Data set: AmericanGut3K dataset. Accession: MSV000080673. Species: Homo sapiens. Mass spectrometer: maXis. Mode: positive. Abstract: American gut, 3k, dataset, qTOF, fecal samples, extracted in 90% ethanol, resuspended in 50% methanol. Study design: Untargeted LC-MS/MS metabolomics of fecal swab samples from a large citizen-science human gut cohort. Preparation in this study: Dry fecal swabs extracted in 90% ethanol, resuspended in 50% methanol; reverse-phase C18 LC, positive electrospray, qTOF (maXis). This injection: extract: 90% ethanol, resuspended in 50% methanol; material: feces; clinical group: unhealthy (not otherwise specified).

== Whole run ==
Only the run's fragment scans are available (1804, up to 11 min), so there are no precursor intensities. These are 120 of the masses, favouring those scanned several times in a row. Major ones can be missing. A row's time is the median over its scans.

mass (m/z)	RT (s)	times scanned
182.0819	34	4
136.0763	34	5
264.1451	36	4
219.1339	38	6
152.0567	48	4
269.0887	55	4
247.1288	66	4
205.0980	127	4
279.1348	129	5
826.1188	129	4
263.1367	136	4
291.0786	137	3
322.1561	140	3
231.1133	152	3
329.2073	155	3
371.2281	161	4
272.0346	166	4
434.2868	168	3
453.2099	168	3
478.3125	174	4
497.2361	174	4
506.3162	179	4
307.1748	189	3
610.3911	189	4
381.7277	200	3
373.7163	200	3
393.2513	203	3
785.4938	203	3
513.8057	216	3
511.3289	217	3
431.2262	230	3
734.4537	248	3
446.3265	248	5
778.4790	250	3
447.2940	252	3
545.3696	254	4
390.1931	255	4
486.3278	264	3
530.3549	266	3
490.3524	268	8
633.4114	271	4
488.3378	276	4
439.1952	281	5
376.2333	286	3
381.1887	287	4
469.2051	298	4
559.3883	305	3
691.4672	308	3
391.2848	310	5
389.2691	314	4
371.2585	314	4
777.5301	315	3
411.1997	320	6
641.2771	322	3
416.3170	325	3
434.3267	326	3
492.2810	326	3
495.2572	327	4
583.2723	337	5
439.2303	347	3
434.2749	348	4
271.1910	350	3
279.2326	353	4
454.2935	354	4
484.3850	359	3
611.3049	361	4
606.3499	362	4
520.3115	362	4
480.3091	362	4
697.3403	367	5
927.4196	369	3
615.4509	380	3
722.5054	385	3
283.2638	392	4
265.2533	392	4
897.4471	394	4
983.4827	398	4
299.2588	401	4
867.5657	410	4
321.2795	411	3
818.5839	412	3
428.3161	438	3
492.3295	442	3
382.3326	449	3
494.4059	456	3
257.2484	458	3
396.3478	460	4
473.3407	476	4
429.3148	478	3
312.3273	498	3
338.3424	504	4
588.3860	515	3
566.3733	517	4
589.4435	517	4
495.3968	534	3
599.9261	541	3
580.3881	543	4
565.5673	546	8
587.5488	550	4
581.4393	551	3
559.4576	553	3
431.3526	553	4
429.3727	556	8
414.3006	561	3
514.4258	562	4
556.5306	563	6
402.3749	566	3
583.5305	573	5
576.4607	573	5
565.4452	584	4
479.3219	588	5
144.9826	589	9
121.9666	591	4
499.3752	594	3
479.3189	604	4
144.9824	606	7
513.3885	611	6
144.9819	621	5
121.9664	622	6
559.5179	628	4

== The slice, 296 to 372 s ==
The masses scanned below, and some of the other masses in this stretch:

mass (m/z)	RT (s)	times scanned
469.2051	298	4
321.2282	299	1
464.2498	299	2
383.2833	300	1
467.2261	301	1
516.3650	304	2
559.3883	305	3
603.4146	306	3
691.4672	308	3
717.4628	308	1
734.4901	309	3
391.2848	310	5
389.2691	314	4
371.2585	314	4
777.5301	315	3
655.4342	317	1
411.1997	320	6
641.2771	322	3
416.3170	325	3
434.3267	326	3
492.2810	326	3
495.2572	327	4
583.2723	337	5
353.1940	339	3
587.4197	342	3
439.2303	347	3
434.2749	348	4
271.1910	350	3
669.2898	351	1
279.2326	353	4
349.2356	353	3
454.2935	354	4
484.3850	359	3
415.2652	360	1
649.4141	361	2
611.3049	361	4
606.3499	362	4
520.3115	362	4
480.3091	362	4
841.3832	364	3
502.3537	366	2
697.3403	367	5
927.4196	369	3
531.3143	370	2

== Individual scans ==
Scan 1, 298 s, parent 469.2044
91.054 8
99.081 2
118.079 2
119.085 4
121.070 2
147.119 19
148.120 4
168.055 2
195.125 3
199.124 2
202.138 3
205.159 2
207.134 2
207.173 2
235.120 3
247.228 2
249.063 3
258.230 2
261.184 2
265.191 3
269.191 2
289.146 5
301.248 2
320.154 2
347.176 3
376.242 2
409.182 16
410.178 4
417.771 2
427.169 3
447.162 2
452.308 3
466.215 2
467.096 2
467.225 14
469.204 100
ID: Tentative composition C21H34NaO10+. A better scan would help confirm this.

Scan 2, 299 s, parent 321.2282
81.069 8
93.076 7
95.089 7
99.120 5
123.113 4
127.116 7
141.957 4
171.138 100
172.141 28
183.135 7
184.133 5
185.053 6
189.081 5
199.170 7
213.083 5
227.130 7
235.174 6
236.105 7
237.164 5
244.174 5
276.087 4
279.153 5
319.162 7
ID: Ion C16H33O6+, likely [M+H]+ of C16H32O6; structure open. Class: Fatty Acyls. A better scan would help confirm this.
Chance of each structure for C16H32O6 [M+H]+:
  2-[2-[2-(2-hydroxyethoxy)ethoxy]ethoxy]ethyl octanoate, CCCCCCCC(=O)OCCOCCOCCOCCO, p=0.35
  not listed, p=0.65
Annotated peaks:
  199.170 C12H23O2+
  171.138 C10H19O2+

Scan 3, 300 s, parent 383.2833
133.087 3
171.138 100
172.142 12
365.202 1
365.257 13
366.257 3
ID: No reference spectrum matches. Candidate ion formulas, none certain: C23H35N4O+, score 0.20.

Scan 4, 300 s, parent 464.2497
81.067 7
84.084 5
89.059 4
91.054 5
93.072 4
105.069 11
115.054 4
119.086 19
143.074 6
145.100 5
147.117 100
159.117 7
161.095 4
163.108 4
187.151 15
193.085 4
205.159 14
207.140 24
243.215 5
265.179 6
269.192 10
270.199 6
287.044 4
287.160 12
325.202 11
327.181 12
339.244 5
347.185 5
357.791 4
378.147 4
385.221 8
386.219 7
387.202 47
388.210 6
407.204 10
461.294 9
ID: Tentative composition C21H38NO10+.
Annotated peaks:
  387.202 C19H31O8+
  386.219 C19H32NO7+
  385.221 C20H33O7+
  347.185 C20H27O5+
  327.181 C17H27O6+
  325.202 C18H29O5+
  269.192 C19H25O+
  265.179 C16H25O3+
  207.140 C13H19O2+
  205.159 C14H21O+
  193.085 C11H13O3+
  159.117 C12H15+
  147.117 C11H15+
  119.086 C9H11+
  105.069 C8H9+
  91.054 C7H7+

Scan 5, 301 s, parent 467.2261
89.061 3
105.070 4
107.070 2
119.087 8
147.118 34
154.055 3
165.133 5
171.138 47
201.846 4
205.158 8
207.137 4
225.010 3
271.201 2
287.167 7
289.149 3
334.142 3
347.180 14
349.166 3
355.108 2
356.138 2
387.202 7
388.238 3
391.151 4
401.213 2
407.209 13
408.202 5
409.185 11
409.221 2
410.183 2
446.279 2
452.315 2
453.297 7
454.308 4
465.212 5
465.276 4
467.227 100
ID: Tentative composition C22H36NaO9+. A better scan would help confirm this.
Annotated peaks:
  467.227 C22H36NaO9+ (precursor)
  407.209 C22H31O7+
  349.166 C19H25O6+
  207.137 C11H20NaO2+
  171.138 C10H19O2+
  147.118 C11H15+
  119.087 C9H11+
  107.070 C4H11O3+
  105.070 C8H9+
  89.061 C4H9O2+

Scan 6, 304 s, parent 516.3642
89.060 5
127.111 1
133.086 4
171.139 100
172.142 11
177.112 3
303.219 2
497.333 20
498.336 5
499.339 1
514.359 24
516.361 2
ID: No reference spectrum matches. Candidate ion formulas, none certain: C26H50N3O7+, score 0.26.

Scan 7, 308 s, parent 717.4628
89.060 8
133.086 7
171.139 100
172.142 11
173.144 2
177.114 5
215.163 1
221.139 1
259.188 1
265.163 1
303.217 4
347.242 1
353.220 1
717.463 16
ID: [M+H]+ of C34H68O15, probably CCCCCCCC(=O)OCCOCCOCCOCCOCCOCCOCCOCCOCCOCCOCCOCCOCCO.
Chance of each structure for C34H68O15 [M+H]+:
  CCCCCCCC(=O)OCCOCCOCCOCCOCCOCCOCCOCCOCCOCCOCCOCCOCCO, p=0.75
  not listed, p=0.25
Annotated peaks:
  717.463 C34H69O15+ (precursor)
  171.139 C10H19O2+ (*CCOC(=O)CCCCCCC)
  89.060 C4H9O2+ (*CCOCCO)

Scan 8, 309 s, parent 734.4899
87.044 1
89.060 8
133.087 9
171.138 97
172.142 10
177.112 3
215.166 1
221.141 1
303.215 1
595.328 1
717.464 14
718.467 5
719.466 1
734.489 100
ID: Comes out with scan 7, and the two masses fit one molecule, C34H68O15, as [M+H]+ there and [M+NH4]+ here. [M+NH4]+ of C34H68O15, probably CCCCCCCC(=O)OCCOCCOCCOCCOCCOCCOCCOCCOCCOCCOCCOCCOCCO.
Chance of each structure for C34H68O15 [M+NH4]+:
  CCCCCCCC(=O)OCCOCCOCCOCCOCCOCCOCCOCCOCCOCCOCCOCCOCCO, p=0.74
  CCCCC(CC)C(=O)OCCOCCOCCOCCOCCOCCOCCOCCOCCOCCOCCOCCOCCO, p=0.04
  not listed, p=0.22
Annotated peaks:
  734.489 C34H72NO15+ (precursor)
  717.464 C34H69O15+
  171.138 C10H19O2+ (*CCOC(=O)CCCCCCC)
  89.060 C4H9O2+ (*CCOCCO)

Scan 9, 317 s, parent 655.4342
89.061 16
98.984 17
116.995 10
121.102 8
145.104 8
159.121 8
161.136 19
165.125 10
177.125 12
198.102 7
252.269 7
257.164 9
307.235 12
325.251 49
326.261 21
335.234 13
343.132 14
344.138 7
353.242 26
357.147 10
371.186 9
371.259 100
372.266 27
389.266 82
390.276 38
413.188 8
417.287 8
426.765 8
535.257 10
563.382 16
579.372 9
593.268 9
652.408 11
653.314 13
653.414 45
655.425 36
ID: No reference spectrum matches. Formula: undetermined. Fragments with one fitting formula: 121.102 C9H13+, 89.061 C4H9O2+. Commonly read as 89.061 (polyethylene glycol unit), though other structures fit.

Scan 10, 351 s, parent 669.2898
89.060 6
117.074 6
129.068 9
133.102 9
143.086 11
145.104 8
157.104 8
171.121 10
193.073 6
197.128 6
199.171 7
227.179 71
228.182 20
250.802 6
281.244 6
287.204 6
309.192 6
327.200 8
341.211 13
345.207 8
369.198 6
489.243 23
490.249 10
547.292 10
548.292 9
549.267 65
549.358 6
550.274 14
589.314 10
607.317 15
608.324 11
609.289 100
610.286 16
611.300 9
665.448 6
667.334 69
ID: Tentative composition C34H46NaO12+.

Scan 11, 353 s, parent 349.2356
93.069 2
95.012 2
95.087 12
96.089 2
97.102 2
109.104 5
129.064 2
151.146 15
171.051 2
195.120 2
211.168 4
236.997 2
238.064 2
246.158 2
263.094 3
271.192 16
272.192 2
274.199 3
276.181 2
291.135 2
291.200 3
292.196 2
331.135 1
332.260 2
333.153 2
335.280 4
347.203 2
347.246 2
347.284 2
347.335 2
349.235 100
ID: Tentative composition C21H33O4+. A better scan would help confirm this.

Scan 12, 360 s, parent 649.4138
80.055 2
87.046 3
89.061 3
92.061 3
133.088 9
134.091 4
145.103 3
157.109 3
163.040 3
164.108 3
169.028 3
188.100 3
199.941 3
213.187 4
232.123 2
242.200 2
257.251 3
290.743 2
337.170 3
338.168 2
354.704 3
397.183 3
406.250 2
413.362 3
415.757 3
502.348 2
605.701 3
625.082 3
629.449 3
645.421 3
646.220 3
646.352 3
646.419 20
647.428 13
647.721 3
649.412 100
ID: Composition C31H62NaO12+; not identified further. This ion alone may not settle the call.

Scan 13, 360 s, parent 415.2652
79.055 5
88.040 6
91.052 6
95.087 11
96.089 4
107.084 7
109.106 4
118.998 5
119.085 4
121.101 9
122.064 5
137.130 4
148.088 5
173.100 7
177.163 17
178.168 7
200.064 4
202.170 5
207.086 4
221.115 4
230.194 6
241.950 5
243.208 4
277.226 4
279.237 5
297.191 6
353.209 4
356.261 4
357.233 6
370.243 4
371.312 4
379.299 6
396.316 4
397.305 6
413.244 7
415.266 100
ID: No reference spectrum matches. Formula: undetermined. Neutral losses: CH3NO to 370.243. Fragments with one fitting formula: 121.101 C9H13+, 95.087 C7H11+, 88.040 C3H6NO2+, 79.055 C6H7+.

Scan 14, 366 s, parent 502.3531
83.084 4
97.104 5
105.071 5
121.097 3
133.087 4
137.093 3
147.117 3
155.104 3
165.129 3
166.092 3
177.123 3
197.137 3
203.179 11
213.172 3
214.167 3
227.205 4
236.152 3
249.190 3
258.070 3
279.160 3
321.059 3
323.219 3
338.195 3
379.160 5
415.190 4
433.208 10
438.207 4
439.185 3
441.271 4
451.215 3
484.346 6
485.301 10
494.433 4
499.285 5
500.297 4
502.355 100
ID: Tentative composition C30H48NO5+.

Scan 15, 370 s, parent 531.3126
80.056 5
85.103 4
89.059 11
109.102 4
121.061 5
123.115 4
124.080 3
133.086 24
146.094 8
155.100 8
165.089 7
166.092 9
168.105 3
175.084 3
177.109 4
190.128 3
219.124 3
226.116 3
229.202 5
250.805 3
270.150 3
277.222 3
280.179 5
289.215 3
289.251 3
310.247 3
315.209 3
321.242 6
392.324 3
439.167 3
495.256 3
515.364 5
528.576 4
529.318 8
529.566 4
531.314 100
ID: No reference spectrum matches. Formula: undetermined. Fragments with one fitting formula: 109.102 C8H13+, 89.059 C4H9O2+. Commonly read as 89.059 (polyethylene glycol unit), though other structures fit.

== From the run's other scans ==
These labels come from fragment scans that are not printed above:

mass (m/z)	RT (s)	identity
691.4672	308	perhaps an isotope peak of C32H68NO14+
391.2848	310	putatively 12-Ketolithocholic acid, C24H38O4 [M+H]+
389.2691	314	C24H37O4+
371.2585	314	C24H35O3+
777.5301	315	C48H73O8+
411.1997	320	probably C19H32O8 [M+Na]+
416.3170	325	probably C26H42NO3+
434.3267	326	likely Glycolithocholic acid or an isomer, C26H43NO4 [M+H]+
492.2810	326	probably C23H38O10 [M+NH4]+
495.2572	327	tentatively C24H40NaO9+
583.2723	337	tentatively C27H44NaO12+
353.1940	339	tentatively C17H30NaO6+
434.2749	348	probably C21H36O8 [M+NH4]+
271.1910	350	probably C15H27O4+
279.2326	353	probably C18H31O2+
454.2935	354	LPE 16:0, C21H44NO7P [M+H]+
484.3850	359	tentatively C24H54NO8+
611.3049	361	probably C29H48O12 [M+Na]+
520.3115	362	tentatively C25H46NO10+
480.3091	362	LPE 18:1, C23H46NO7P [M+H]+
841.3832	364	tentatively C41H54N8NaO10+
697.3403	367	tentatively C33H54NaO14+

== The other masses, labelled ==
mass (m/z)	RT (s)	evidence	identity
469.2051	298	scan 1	tentatively C21H34NaO10+
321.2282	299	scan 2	probably C16H32O6 [M+H]+
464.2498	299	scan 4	tentatively C21H38NO10+
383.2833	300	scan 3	not assigned
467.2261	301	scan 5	tentatively C22H36NaO9+
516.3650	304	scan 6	not assigned
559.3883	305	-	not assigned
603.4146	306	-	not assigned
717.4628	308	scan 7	likely CCCCCCCC(=O)OCCOCCOCCOCCOCCOCCOCCOCCOCCOCCOCCOCCOCCO, C34H68O15 [M+H]+, usually a lab contaminant
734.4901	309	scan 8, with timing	probably [M+NH4]+ of the molecule that gives 717.4628 (C34H68O15), usually a lab contaminant
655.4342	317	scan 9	not assigned
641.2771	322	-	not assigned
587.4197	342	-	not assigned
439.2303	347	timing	probably [M+Na]+ of the molecule that gives 434.2749 (C21H36O8)
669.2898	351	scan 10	tentatively C34H46NaO12+
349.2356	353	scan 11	tentatively C21H33O4+
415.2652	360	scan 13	not assigned
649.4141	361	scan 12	probably C31H62NaO12+
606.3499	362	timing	probably [M+NH4]+ of the molecule that gives 611.3049 (C29H48O12)
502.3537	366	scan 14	tentatively C30H48NO5+
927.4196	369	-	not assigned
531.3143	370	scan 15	not assigned

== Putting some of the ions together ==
- At 308 s, 2 masses probably come from one molecule, likely CCCCCCCC(=O)OCCOCCOCCOCCOCCOCCOCCOCCOCCOCCOCCOCCOCCO (C34H68O15), usually a lab contaminant: 717.4628 [M+H]+ and 734.4901 [M+NH4]+.
- At 348 s, 2 masses probably come from one molecule, C21H36O8: 434.2749 [M+NH4]+ and 439.2303 [M+Na]+.
- At 361 s, 2 masses probably come from one molecule, C29H48O12: 611.3049 [M+Na]+ and 606.3499 [M+NH4]+.